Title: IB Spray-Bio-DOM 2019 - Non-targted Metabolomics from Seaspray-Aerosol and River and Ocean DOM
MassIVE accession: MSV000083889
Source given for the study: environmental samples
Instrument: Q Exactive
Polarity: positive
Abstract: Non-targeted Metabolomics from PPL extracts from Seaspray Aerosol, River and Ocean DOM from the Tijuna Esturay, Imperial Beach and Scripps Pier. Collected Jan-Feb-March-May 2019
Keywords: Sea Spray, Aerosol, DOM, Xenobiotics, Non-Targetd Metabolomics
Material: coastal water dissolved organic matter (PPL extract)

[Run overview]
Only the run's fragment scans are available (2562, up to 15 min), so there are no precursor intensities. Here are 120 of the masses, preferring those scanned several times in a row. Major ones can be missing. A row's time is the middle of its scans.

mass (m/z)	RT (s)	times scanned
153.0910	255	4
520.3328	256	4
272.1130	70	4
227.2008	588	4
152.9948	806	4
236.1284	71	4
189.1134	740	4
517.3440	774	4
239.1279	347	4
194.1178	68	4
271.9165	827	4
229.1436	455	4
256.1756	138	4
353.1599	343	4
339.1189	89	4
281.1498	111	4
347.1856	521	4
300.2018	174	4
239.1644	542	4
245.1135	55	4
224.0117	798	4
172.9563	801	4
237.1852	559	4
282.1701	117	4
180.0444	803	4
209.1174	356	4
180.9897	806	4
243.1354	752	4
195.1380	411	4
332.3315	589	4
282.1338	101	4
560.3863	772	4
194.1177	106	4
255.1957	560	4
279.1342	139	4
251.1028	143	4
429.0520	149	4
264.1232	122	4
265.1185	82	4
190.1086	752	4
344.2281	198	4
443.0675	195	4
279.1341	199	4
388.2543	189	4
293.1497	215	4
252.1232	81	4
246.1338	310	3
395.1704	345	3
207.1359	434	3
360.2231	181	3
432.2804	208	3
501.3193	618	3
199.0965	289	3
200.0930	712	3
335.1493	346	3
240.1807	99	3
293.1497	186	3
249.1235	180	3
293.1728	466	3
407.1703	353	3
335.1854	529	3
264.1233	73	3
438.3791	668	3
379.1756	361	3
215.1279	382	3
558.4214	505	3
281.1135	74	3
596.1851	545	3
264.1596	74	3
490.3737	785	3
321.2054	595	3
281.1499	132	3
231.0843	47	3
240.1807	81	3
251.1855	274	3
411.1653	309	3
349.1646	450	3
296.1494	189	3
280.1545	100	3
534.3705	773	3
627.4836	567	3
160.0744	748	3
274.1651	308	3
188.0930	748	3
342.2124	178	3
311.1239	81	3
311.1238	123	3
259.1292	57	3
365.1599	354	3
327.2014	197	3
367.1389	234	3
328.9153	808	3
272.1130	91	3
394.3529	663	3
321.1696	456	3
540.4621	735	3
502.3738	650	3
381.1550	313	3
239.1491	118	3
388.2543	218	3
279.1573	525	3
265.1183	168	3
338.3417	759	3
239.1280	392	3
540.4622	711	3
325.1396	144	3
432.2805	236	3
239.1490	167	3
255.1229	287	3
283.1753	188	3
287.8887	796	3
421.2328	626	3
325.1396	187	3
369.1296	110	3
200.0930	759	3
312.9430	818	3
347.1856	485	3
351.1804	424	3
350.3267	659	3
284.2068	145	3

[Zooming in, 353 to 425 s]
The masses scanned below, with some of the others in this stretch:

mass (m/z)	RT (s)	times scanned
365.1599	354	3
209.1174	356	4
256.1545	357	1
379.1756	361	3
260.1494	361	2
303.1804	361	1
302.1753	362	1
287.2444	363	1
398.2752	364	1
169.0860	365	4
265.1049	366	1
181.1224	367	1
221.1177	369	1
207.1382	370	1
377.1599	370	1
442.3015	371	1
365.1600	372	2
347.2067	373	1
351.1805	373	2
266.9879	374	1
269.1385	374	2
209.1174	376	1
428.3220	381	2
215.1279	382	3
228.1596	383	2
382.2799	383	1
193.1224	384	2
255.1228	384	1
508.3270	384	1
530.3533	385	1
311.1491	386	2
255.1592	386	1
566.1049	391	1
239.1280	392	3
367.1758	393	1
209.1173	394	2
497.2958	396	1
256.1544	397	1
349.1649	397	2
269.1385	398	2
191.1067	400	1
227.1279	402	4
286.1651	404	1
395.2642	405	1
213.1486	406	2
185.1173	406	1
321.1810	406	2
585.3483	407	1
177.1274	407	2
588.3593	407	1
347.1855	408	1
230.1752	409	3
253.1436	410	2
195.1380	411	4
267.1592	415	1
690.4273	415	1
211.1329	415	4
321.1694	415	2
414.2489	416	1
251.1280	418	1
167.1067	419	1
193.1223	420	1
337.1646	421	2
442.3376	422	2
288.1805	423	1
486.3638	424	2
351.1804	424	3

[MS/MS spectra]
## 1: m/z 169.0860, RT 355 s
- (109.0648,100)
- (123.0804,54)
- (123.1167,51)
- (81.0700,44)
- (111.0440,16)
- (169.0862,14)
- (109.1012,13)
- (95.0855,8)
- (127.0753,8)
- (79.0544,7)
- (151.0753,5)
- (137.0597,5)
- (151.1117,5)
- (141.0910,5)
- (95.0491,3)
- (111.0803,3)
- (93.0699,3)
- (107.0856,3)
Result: C9H13O3+; most likely C9H12O3 as [M+H]+. No structure assigned.
Fragment ions: 79.0544: C6H7+ (loss of C3H6O3); 81.0700: C6H9+ (loss of C3H4O3); 95.0855: C7H11+ (loss of C2H2O3); 109.0648: C7H9O+ (loss of C2H4O2); 111.0440: C6H7O2+ (loss of C3H6O); 123.0804: C8H11O+ (loss of CH2O2); 127.0753: C7H11O2+ (loss of C2H2O); 137.0597: C8H9O2+ (loss of CH4O); 141.0910: C8H13O2+ (loss of CO); 151.0753: C9H11O2+ (loss of H2O); 169.0862: precursor

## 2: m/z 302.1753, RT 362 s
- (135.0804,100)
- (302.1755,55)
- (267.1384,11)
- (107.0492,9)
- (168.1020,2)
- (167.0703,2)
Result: Ion formula C18H24NO3+; adduct and structure open. Class: Benzene and substituted derivatives.
Fragment ions: 107.0492: C7H7O+; 135.0804: C9H11O+; 267.1384: C18H19O2+ (loss of H2O + NH3); 302.1755: precursor

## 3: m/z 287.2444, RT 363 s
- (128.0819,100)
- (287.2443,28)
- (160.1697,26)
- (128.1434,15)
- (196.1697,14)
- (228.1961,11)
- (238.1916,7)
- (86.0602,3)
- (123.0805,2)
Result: C14H31N4O2+; most likely C14H30N4O2 as [M+H]+. No structure assigned.
Fragment ions: 128.0819: C5H10N3O+; 128.1434: C8H18N+; 160.1697: C9H22NO+; 196.1697: C12H22NO+ (loss of C2H9N3O); 228.1961: C13H26NO2+ (loss of CH5N3); 238.1916: C13H24N3O+; 287.2443: precursor

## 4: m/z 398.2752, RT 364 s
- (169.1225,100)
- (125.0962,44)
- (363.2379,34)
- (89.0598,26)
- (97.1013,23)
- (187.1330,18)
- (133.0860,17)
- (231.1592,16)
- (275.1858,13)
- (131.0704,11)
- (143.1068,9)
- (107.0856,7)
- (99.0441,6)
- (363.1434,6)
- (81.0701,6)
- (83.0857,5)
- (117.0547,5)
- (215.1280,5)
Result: C18H40NO8+; most likely C18H36O8 as [M+NH4]+. No structure assigned.
Fragment ions: 81.0701: C6H9+; 83.0857: C6H11+; 89.0598: C4H9O2+; 97.1013: C7H13+; 99.0441: C5H7O2+; 107.0856: C8H11+; 117.0547: C5H9O3+; 125.0962: C8H13O+; 131.0704: C6H11O3+; 133.0860: C6H13O3+; 143.1068: C8H15O2+; 169.1225: C10H17O2+; 187.1330: C10H19O3+; 215.1280: C11H19O4+; 363.2379: C18H35O7+ (loss of H2O + NH3)

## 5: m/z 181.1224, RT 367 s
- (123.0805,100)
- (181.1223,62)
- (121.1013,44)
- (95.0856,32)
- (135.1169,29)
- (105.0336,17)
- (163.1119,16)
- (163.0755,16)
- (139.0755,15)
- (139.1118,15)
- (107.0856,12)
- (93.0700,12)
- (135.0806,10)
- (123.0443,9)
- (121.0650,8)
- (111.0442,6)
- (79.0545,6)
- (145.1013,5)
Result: Ion formula C11H17O2+; adduct and structure open.
Fragment ions: 79.0545: C6H7+; 93.0700: C7H9+ (loss of C4H8O2); 95.0856: C7H11+ (loss of C4H6O2); 107.0856: C8H11+ (loss of C3H6O2); 111.0442: C6H7O2+ (loss of C5H10); 121.0650: C8H9O+ (loss of C3H8O); 121.1013: C9H13+ (loss of C2H4O2); 123.0443: C7H7O2+ (loss of C4H10); 123.0805: C8H11O+ (loss of C3H6O); 135.0806: C9H11O+ (loss of C2H6O); 135.1169: C10H15+ (loss of CH2O2); 139.0755: C8H11O2+ (loss of C3H6); 139.1118: C9H15O+ (loss of C2H2O); 145.1013: C11H13+ (loss of 2 H2O); 163.1119: C11H15O+ (loss of H2O); 181.1223: precursor

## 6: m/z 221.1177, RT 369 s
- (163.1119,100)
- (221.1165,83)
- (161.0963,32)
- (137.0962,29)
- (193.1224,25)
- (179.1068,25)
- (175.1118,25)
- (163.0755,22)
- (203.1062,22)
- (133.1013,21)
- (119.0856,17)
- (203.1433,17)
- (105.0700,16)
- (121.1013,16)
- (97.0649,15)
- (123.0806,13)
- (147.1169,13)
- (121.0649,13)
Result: Ion formula C13H17O3+; adduct and structure open.
Fragment ions: 97.0649: C6H9O+; 105.0700: C8H9+; 119.0856: C9H11+; 121.0649: C8H9O+; 121.1013: C9H13+; 123.0806: C8H11O+ (loss of C5H6O2); 133.1013: C10H13+ (loss of C3H4O3); 137.0962: C9H13O+ (loss of C4H4O2); 147.1169: C11H15+ (loss of C2H2O3); 161.0963: C11H13O+ (loss of C2H4O2); 163.0755: C10H11O2+ (loss of C3H6O); 163.1119: C11H15O+ (loss of C2H2O2); 175.1118: C12H15O+ (loss of CH2O2); 179.1068: C11H15O2+ (loss of C2H2O); 193.1224: C12H17O2+ (loss of CO); 203.1062: C13H15O2+ (loss of H2O); 221.1165: precursor

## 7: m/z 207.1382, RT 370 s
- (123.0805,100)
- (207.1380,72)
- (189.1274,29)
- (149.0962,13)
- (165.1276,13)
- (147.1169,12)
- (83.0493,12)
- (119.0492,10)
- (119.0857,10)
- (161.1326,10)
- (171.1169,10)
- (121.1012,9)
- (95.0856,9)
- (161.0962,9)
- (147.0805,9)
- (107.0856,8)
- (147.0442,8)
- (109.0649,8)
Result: Ion formula C13H19O2+; adduct and structure open.
Fragment ions: 83.0493: C5H7O+; 95.0856: C7H11+; 107.0856: C8H11+; 109.0649: C7H9O+ (loss of C6H10O); 119.0492: C8H7O+ (loss of C5H12O); 119.0857: C9H11+ (loss of C4H8O2); 121.1012: C9H13+ (loss of C4H6O2); 123.0805: C8H11O+ (loss of C5H8O); 147.0805: C10H11O+ (loss of C3H8O); 147.1169: C11H15+ (loss of C2H4O2); 149.0962: C10H13O+ (loss of C3H6O); 161.0962: C11H13O+ (loss of C2H6O); 161.1326: C12H17+ (loss of CH2O2); 165.1276: C11H17O+ (loss of C2H2O); 171.1169: C13H15+ (loss of 2 H2O); 189.1274: C13H17O+ (loss of H2O); 207.1380: precursor

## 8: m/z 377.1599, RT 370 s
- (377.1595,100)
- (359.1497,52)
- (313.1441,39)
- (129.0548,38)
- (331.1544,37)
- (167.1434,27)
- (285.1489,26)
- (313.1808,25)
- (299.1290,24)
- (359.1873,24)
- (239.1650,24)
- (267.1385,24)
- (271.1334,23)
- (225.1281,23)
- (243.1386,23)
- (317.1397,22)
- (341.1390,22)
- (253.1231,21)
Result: Ion formula C20H25O7+; adduct and structure open.
Fragment ions: 129.0548: C6H9O3+; 167.1434: C11H19O+; 225.1281: C16H17O+; 243.1386: C16H19O2+; 253.1231: C17H17O2+; 267.1385: C18H19O2+; 271.1334: C17H19O3+; 285.1489: C18H21O3+ (loss of C2H4O4); 299.1290: C18H19O4+ (loss of C2H6O3); 313.1441: C19H21O4+ (loss of CH2O2 + H2O); 331.1544: C19H23O5+ (loss of CH2O2); 341.1390: C20H21O5+ (loss of 2 H2O); 359.1497: C20H23O6+ (loss of H2O); 377.1595: precursor

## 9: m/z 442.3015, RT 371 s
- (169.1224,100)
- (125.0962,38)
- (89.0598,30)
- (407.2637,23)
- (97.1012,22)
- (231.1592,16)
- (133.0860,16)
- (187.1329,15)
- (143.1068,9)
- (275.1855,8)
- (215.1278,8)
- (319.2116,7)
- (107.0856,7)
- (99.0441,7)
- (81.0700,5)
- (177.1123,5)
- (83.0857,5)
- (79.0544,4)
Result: C20H44NO9+; most likely C20H40O9 as [M+NH4]+. No structure assigned.
Fragment ions: 81.0700: C6H9+; 83.0857: C6H11+; 89.0598: C4H9O2+; 97.1012: C7H13+; 99.0441: C5H7O2+; 107.0856: C8H11+; 125.0962: C8H13O+; 133.0860: C6H13O3+; 143.1068: C8H15O2+; 169.1224: C10H17O2+; 177.1123: C8H17O4+; 187.1329: C10H19O3+; 215.1278: C11H19O4+; 231.1592: C12H23O4+; 407.2637: C20H39O8+ (loss of H2O + NH3)

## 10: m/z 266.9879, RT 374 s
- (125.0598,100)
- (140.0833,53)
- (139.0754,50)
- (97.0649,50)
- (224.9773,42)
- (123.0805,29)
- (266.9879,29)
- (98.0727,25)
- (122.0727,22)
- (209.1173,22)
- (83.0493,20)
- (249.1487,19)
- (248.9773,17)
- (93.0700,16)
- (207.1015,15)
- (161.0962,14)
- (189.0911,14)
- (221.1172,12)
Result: Mass differences fit H2O to 248.9773, C2H2O to 224.9773. Formula: undetermined. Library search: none.

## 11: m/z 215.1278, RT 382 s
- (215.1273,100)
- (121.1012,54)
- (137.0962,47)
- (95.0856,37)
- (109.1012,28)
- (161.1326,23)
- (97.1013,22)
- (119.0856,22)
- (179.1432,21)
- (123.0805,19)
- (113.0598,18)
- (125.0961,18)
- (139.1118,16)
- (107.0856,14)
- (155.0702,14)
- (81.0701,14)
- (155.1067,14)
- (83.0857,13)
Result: Ion formula C11H19O4+; adduct and structure open.
Fragment ions: 81.0701: C6H9+; 83.0857: C6H11+; 95.0856: C7H11+; 97.1013: C7H13+; 107.0856: C8H11+; 109.1012: C8H13+; 113.0598: C6H9O2+; 119.0856: C9H11+; 121.1012: C9H13+ (loss of C2H6O4); 123.0805: C8H11O+ (loss of C3H8O3); 125.0961: C8H13O+ (loss of C3H6O3); 137.0962: C9H13O+ (loss of C2H6O3); 139.1118: C9H15O+ (loss of C2H4O3); 155.0702: C8H11O3+ (loss of C3H8O); 155.1067: C9H15O2+ (loss of C2H4O2); 215.1273: precursor

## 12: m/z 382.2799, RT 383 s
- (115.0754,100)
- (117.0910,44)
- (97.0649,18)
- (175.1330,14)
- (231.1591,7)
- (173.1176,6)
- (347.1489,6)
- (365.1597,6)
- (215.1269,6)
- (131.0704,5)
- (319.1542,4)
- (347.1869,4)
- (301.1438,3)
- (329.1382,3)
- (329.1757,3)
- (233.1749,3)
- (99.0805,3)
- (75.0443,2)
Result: C18H40NO7+; most likely C18H36O7 as [M+NH4]+. No structure assigned. Class: Organooxygen compounds.
Fragment ions: 97.0649: C6H9O+; 115.0754: C6H11O2+; 117.0910: C6H13O2+; 131.0704: C6H11O3+; 173.1176: C9H17O3+; 175.1330: C9H19O3+
Structure candidates for C18H36O7 [M+NH4]+, most likely first: CC(O)COC(C)COC(C)COC(C)COC(C)COCC1CO1 (in silico), p=7%; CC(O)COC(C)COCC(C)OCC(C)OCC1COC(C)(C)O1, p=4%; CC(=O)COCC(C)OCC(C)OCC(C)OCC(C)OCC(C)O (in silico), p=3%; other, p=86%

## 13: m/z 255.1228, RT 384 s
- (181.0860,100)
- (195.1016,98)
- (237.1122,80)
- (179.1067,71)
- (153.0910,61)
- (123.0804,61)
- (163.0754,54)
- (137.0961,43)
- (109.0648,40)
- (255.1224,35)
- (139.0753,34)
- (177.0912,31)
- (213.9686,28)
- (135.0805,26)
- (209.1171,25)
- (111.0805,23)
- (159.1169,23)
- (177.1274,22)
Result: Ion formula C13H19O5+; adduct and structure open.
Fragment ions: 109.0648: C7H9O+; 111.0805: C7H11O+; 123.0804: C8H11O+; 135.0805: C9H11O+; 137.0961: C9H13O+; 139.0753: C8H11O2+; 153.0910: C9H13O2+; 159.1169: C12H15+ (loss of CH4O5); 163.0754: C10H11O2+ (loss of C3H8O3); 177.0912: C11H13O2+ (loss of C2H6O3); 177.1274: C12H17O+ (loss of CH2O4); 179.1067: C11H15O2+ (loss of C2H4O3); 181.0860: C10H13O3+ (loss of C3H6O2); 195.1016: C11H15O3+ (loss of C2H4O2); 209.1171: C12H17O3+ (loss of CH2O2); 237.1122: C13H17O4+ (loss of H2O); 255.1224: precursor

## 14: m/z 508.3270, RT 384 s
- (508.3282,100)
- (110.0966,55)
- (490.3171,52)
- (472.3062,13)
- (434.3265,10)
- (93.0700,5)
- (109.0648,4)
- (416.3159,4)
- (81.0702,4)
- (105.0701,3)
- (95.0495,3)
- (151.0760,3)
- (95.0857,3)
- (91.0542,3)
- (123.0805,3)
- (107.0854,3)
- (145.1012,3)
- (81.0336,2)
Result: Ion formula C28H46NO7+; adduct and structure open.
Fragment ions: 81.0336: C5H5O+; 81.0702: C6H9+; 91.0542: C7H7+; 93.0700: C7H9+; 95.0495: C6H7O+; 95.0857: C7H11+; 105.0701: C8H9+; 107.0854: C8H11+; 109.0648: C7H9O+; 110.0966: C7H12N+; 123.0805: C8H11O+; 145.1012: C11H13+; 151.0760: C9H11O2+; 416.3159: C26H42NO3+ (loss of C2H4O4); 434.3265: C26H44NO4+ (loss of C2H2O3); 472.3062: C28H42NO5+ (loss of 2 H2O); 490.3171: C28H44NO6+ (loss of H2O); 508.3282: precursor

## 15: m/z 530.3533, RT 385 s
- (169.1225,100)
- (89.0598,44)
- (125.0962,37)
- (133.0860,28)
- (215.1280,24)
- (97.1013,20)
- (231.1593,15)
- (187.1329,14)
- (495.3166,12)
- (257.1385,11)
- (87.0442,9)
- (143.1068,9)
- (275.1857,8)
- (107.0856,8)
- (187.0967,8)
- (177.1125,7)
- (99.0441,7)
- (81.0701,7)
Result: C24H52NO11+; most likely C24H48O11 as [M+NH4]+. No structure assigned.
Fragment ions: 81.0701: C6H9+; 87.0442: C4H7O2+; 89.0598: C4H9O2+; 97.1013: C7H13+; 99.0441: C5H7O2+; 107.0856: C8H11+; 125.0962: C8H13O+; 133.0860: C6H13O3+; 143.1068: C8H15O2+; 169.1225: C10H17O2+; 177.1125: C8H17O4+; 187.0967: C9H15O4+; 187.1329: C10H19O3+; 215.1280: C11H19O4+; 231.1593: C12H23O4+; 257.1385: C13H21O5+; 275.1857: C14H27O5+; 495.3166: C24H47O10+ (loss of H2O + NH3)

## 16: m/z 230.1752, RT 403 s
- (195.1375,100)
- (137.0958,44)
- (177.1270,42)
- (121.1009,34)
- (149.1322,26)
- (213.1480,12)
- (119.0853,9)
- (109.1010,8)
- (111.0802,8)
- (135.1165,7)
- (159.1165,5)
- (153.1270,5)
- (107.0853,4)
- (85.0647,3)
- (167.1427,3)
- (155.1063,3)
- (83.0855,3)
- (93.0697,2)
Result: C12H24NO3+; most likely C12H20O3 as [M+NH4]+. No structure assigned. Class: Lactones.
Fragment ions: 107.0853: C8H11+; 109.1010: C8H13+; 111.0802: C7H11O+; 119.0853: C9H11+; 121.1009: C9H13+; 135.1165: C10H15+; 137.0958: C9H13O+; 149.1322: C11H17+; 153.1270: C10H17O+ (loss of C2H7NO2); 159.1165: C12H15+; 177.1270: C12H17O+ (loss of 2 H2O + NH3); 195.1375: C12H19O2+ (loss of H2O + NH3); 213.1480: C12H21O3+ (loss of NH3)

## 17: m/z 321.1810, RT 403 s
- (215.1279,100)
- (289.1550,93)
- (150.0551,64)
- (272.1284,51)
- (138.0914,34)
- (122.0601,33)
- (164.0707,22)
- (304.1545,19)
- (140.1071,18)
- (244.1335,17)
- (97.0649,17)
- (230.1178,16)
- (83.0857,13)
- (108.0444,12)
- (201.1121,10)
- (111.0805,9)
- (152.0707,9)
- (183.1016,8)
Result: Best ion formula, uncertain: C17H25N2O4+.
Fragment ions: 83.0857: C6H11+; 97.0649: C6H9O+; 108.0444: C6H6NO+; 111.0805: C7H11O+; 122.0601: C7H8NO+; 138.0914: C8H12NO+; 140.1071: C8H14NO+; 150.0551: C8H8NO2+; 152.0707: C8H10NO2+; 164.0707: C9H10NO2+; 183.1016: C10H15O3+; 201.1121: C10H17O4+; 215.1279: C11H19O4+; 230.1178: C14H16NO2+ (loss of C3H9NO2); 244.1335: C15H18NO2+ (loss of C2H7NO2); 272.1284: C16H18NO3+; 289.1550: C16H21N2O3+ (loss of CH4O); 304.1545: C17H22NO4+ (loss of NH3)

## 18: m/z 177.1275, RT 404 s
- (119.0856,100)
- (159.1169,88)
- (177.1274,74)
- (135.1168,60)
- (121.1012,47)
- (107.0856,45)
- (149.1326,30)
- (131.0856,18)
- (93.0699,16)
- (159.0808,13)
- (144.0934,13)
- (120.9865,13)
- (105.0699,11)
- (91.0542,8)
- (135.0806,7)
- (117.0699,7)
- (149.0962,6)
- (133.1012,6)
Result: Elutes with scan 16, and together they fit one molecule, C12H20O3, as [M+NH4]+ there and [M+H-2H2O]+ here. So this ion is probably C12H17O+.
Fragment ions: 91.0542: C7H7+ (loss of C5H10O); 93.0699: C7H9+ (loss of C5H8O); 105.0699: C8H9+ (loss of C4H8O); 107.0856: C8H11+ (loss of C4H6O); 117.0699: C9H9+ (loss of C3H8O); 119.0856: C9H11+ (loss of C3H6O); 121.1012: C9H13+ (loss of C3H4O); 131.0856: C10H11+ (loss of C2H6O); 133.1012: C10H13+ (loss of C2H4O); 135.0806: C9H11O+ (loss of C3H6); 135.1168: C10H15+ (loss of C2H2O); 144.0934: C11H12+•; 149.0962: C10H13O+ (loss of C2H4); 149.1326: C11H17+ (loss of CO); 159.1169: C12H15+ (loss of H2O); 177.1274: precursor

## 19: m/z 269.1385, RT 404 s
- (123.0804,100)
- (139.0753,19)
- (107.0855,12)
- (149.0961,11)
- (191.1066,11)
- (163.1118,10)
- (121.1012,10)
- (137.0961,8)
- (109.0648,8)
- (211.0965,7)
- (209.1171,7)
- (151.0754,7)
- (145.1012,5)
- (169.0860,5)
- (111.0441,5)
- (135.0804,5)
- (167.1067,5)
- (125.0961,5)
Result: Ion formula C14H21O5+; adduct and structure open.
Fragment ions: 107.0855: C8H11+; 109.0648: C7H9O+; 111.0441: C6H7O2+; 121.1012: C9H13+; 123.0804: C8H11O+; 125.0961: C8H13O+; 135.0804: C9H11O+; 137.0961: C9H13O+; 139.0753: C8H11O2+; 145.1012: C11H13+; 149.0961: C10H13O+; 151.0754: C9H11O2+; 163.1118: C11H15O+; 167.1067: C10H15O2+; 169.0860: C9H13O3+; 191.1066: C12H15O2+ (loss of C2H6O3); 209.1171: C12H17O3+ (loss of C2H4O2); 211.0965: C11H15O4+ (loss of C3H6O)

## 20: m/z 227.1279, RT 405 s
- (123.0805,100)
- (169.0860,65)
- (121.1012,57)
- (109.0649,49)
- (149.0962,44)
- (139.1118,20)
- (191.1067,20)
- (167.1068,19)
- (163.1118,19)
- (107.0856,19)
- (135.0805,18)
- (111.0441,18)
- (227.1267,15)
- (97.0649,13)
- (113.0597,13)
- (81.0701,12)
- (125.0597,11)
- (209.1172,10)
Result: Ion formula C12H19O4+; adduct and structure open.
Fragment ions: 81.0701: C6H9+; 97.0649: C6H9O+; 107.0856: C8H11+; 109.0649: C7H9O+; 111.0441: C6H7O2+; 113.0597: C6H9O2+; 121.1012: C9H13+; 123.0805: C8H11O+; 125.0597: C7H9O2+; 135.0805: C9H11O+ (loss of C3H8O3); 139.1118: C9H15O+ (loss of C3H4O3); 149.0962: C10H13O+ (loss of C2H6O3); 163.1118: C11H15O+ (loss of CH2O2 + H2O); 167.1068: C10H15O2+ (loss of C2H4O2); 169.0860: C9H13O3+ (loss of C3H6O); 191.1067: C12H15O2+ (loss of 2 H2O); 209.1172: C12H17O3+ (loss of H2O); 227.1267: precursor

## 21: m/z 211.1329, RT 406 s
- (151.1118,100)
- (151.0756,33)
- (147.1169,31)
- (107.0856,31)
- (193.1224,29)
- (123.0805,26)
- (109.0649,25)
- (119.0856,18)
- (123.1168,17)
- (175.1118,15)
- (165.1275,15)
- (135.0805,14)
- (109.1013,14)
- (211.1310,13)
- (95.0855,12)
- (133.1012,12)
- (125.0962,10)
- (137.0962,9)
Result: C12H19O3+; most likely C12H18O3 as [M+H]+. No structure assigned.
Fragment ions: 95.0855: C7H11+; 107.0856: C8H11+; 109.0649: C7H9O+; 109.1013: C8H13+; 119.0856: C9H11+ (loss of C3H8O3); 123.0805: C8H11O+ (loss of C4H8O2); 123.1168: C9H15+ (loss of C3H4O3); 125.0962: C8H13O+ (loss of C4H6O2); 133.1012: C10H13+ (loss of C2H6O3); 135.0805: C9H11O+ (loss of C3H8O2); 137.0962: C9H13O+ (loss of C3H6O2); 147.1169: C11H15+ (loss of CH2O2 + H2O); 151.0756: C9H11O2+ (loss of C3H8O); 151.1118: C10H15O+ (loss of C2H4O2); 165.1275: C11H17O+ (loss of CH2O2); 175.1118: C12H15O+ (loss of 2 H2O); 193.1224: C12H17O2+ (loss of H2O); 211.1310: precursor

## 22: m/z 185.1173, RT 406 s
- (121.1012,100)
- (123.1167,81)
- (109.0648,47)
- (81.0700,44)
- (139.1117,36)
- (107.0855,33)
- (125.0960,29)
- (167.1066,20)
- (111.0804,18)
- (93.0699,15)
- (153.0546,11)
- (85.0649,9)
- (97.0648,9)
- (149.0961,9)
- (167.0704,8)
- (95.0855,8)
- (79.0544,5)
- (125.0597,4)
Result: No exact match. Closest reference: Loliolide, CC1(C)CC(O)CC2(C)OC(=O)C=C12 ([M+H]+ 197.1172), shifted by -12.0000 (-C). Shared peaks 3, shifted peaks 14. Likely C10H16O3, observed as [M+H]+. Treat the relationship as a lead only.
Fragment ions: 79.0544: C6H7+; 81.0700: C6H9+; 93.0699: C7H9+ (loss of C3H8O3); 95.0855: C7H11+ (loss of C3H6O3); 97.0648: C6H9O+ (loss of C4H8O2); 107.0855: C8H11+ (loss of C2H6O3); 109.0648: C7H9O+ (loss of C3H8O2); 111.0804: C7H11O+ (loss of C3H6O2); 121.1012: C9H13+ (loss of CH2O2 + H2O); 123.1167: C9H15+ (loss of CH2O3); 125.0597: C7H9O2+ (loss of C3H8O); 125.0960: C8H13O+ (loss of C2H4O2); 139.1117: C9H15O+ (loss of CH2O2); 149.0961: C10H13O+ (loss of 2 H2O); 167.1066: C10H15O2+ (loss of H2O)

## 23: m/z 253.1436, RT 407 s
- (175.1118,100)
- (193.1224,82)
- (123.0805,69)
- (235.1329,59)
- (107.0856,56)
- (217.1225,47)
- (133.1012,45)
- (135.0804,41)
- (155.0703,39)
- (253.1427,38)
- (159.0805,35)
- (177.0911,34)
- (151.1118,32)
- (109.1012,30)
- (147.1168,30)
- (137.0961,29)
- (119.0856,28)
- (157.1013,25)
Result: Ion formula C14H21O4+; adduct and structure open.
Fragment ions: 107.0856: C8H11+; 109.1012: C8H13+; 119.0856: C9H11+; 123.0805: C8H11O+; 133.1012: C10H13+; 135.0804: C9H11O+; 137.0961: C9H13O+; 147.1168: C11H15+; 151.1118: C10H15O+; 155.0703: C8H11O3+ (loss of C6H10O); 157.1013: C12H13+; 159.0805: C11H11O+; 175.1118: C12H15O+ (loss of C2H6O3); 177.0911: C11H13O2+ (loss of C3H8O2); 193.1224: C12H17O2+ (loss of C2H4O2); 217.1225: C14H17O2+ (loss of 2 H2O); 235.1329: C14H19O3+ (loss of H2O); 253.1427: precursor

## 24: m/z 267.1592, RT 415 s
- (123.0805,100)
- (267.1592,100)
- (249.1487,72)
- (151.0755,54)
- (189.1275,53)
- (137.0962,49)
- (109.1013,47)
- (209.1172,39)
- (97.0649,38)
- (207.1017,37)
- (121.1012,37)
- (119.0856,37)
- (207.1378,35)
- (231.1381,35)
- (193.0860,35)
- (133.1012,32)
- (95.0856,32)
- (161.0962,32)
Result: Level 3: related to the [M+H]+ ion of parthenolide, C=C1C(=O)OC2C1CCC(C)=CCCC1(C)OC21, with +H2O (+18.0106 Da). 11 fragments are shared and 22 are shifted. Ion formula C15H23O4+. The link is tentative.
Fragment ions: 95.0856: C7H11+; 97.0649: C6H9O+; 109.1013: C8H13+; 119.0856: C9H11+; 121.1012: C9H13+; 123.0805: C8H11O+; 133.1012: C10H13+; 137.0962: C9H13O+; 151.0755: C9H11O2+; 161.0962: C11H13O+; 189.1275: C13H17O+ (loss of C2H6O3); 193.0860: C11H13O3+ (loss of C4H10O); 207.1017: C12H15O3+ (loss of C3H8O); 207.1378: C13H19O2+ (loss of C2H4O2); 209.1172: C12H17O3+ (loss of C3H6O); 231.1381: C15H19O2+ (loss of 2 H2O); 249.1487: C15H21O3+ (loss of H2O); 267.1592: precursor

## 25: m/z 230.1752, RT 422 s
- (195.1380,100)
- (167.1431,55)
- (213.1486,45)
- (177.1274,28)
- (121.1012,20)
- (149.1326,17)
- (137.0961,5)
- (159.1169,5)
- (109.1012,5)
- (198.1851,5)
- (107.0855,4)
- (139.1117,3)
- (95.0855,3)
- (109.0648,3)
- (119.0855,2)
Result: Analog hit: gamma-Octanolactone | CCCCC1CCC(=O)O1 | [M+NH4]+ | delta +70.0419 | +C4H6O. 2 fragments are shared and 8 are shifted. Formula C12H20O3, [M+NH4]+. Treat the relationship as a lead only.
Fragment ions: 107.0855: C8H11+; 137.0961: C9H13O+; 139.1117: C9H15O+ (loss of C3H9NO2); 167.1431: C11H19O+ (loss of CH5NO2); 177.1274: C12H17O+ (loss of 2 H2O + NH3); 195.1380: C12H19O2+ (loss of H2O + NH3); 213.1486: C12H21O3+ (loss of NH3)

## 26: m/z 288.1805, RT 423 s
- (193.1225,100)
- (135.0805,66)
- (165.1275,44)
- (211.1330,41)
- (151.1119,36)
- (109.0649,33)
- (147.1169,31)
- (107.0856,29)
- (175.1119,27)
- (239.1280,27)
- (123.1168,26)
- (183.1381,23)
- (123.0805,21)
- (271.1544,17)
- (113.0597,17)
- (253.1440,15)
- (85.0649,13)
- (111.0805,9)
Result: Ion formula C14H26NO5+; adduct and structure open.
Fragment ions: 85.0649: C5H9O+; 107.0856: C8H11+; 109.0649: C7H9O+; 111.0805: C7H11O+; 113.0597: C6H9O2+; 123.0805: C8H11O+; 123.1168: C9H15+; 135.0805: C9H11O+; 147.1169: C11H15+; 151.1119: C10H15O+; 165.1275: C11H17O+; 175.1119: C12H15O+; 183.1381: C11H19O2+; 193.1225: C12H17O2+; 211.1330: C12H19O3+ (loss of C2H7NO2); 239.1280: C13H19O4+; 253.1440: C14H21O4+ (loss of H2O + NH3); 271.1544: C14H23O5+ (loss of NH3)

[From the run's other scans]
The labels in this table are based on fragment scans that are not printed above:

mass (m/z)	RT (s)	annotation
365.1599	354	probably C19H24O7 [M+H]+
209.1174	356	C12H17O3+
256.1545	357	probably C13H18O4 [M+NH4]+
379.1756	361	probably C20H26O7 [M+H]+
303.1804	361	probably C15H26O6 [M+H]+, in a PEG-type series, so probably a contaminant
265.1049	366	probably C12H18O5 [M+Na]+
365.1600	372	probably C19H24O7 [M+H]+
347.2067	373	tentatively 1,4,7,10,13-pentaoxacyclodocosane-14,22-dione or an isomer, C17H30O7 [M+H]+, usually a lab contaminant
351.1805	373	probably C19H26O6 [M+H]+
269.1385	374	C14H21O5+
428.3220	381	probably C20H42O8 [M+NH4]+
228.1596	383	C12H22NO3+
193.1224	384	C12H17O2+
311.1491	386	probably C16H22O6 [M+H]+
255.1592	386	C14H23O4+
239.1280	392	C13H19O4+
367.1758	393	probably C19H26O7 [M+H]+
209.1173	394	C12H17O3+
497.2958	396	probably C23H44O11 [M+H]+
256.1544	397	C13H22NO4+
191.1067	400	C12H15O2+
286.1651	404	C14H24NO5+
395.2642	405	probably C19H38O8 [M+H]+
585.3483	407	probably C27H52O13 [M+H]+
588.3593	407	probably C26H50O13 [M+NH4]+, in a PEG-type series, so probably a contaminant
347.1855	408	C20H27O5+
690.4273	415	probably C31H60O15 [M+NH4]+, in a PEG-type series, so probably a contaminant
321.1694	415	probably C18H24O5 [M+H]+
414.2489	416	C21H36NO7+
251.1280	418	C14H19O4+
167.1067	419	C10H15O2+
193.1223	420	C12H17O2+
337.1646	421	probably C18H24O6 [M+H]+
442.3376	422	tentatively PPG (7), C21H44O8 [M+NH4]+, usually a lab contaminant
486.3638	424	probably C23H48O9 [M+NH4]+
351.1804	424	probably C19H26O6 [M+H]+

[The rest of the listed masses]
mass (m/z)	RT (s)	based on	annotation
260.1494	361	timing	probably [M+NH4]+ of the molecule that gives 265.1049 (C12H18O5)
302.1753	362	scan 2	C18H24NO3+
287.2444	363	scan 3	probably C14H30N4O2 [M+H]+
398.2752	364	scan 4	probably C18H36O8 [M+NH4]+, in a PEG-type series, so probably a contaminant
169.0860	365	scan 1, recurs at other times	probably C9H12O3 [M+H]+ (perhaps background, or a peak's tail)
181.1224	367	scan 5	C11H17O2+
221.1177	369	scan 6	C13H17O3+
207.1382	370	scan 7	C13H19O2+
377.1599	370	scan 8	C20H25O7+
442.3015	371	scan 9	probably C20H40O9 [M+NH4]+, in a PEG-type series, so probably a contaminant
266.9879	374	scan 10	unassigned
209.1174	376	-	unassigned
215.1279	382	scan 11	C11H19O4+, in a PEG-type series, so probably a contaminant
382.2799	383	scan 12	probably C18H36O7 [M+NH4]+
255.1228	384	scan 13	C13H19O5+
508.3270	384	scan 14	C28H46NO7+
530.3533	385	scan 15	probably C24H48O11 [M+NH4]+, in a PEG-type series, so probably a contaminant
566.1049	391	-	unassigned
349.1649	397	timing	probably [M+H-H2O]+ of the molecule that gives 367.1758 (C19H26O7)
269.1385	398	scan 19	C14H21O5+
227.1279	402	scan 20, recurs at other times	C12H19O4+ (perhaps background, or a peak's tail)
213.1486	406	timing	probably [M+H]+ of the molecule that gives 230.1752 (C12H20O3)
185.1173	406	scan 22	probably C10H16O3 [M+H]+
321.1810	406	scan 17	tentatively C17H25N2O4+
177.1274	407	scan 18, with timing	probably [M+H-2H2O]+ of the molecule that gives 230.1752 (C12H20O3)
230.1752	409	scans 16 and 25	probably C12H20O3 [M+NH4]+
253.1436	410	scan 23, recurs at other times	C14H21O4+ (perhaps background, or a peak's tail)
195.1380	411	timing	probably [M+H-H2O]+ of the molecule that gives 230.1752 (C12H20O3)
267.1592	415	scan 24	C15H23O4+
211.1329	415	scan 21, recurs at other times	probably C12H18O3 [M+H]+ (perhaps background, or a peak's tail)
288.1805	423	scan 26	C14H26NO5+

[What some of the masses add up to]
- At 366 s, 2 masses probably come from one molecule, C12H18O5: 265.1049 [M+Na]+ and 260.1494 [M+NH4]+.
- At 393 s, 2 masses probably come from one molecule, C19H26O7: 367.1758 [M+H]+ and 349.1649 [M+H-H2O]+.
- At 409 s, 4 masses probably come from one molecule, C12H20O3: 230.1752 [M+NH4]+, 213.1486 [M+H]+, 195.1380 [M+H-H2O]+ and 177.1274 [M+H-2H2O]+.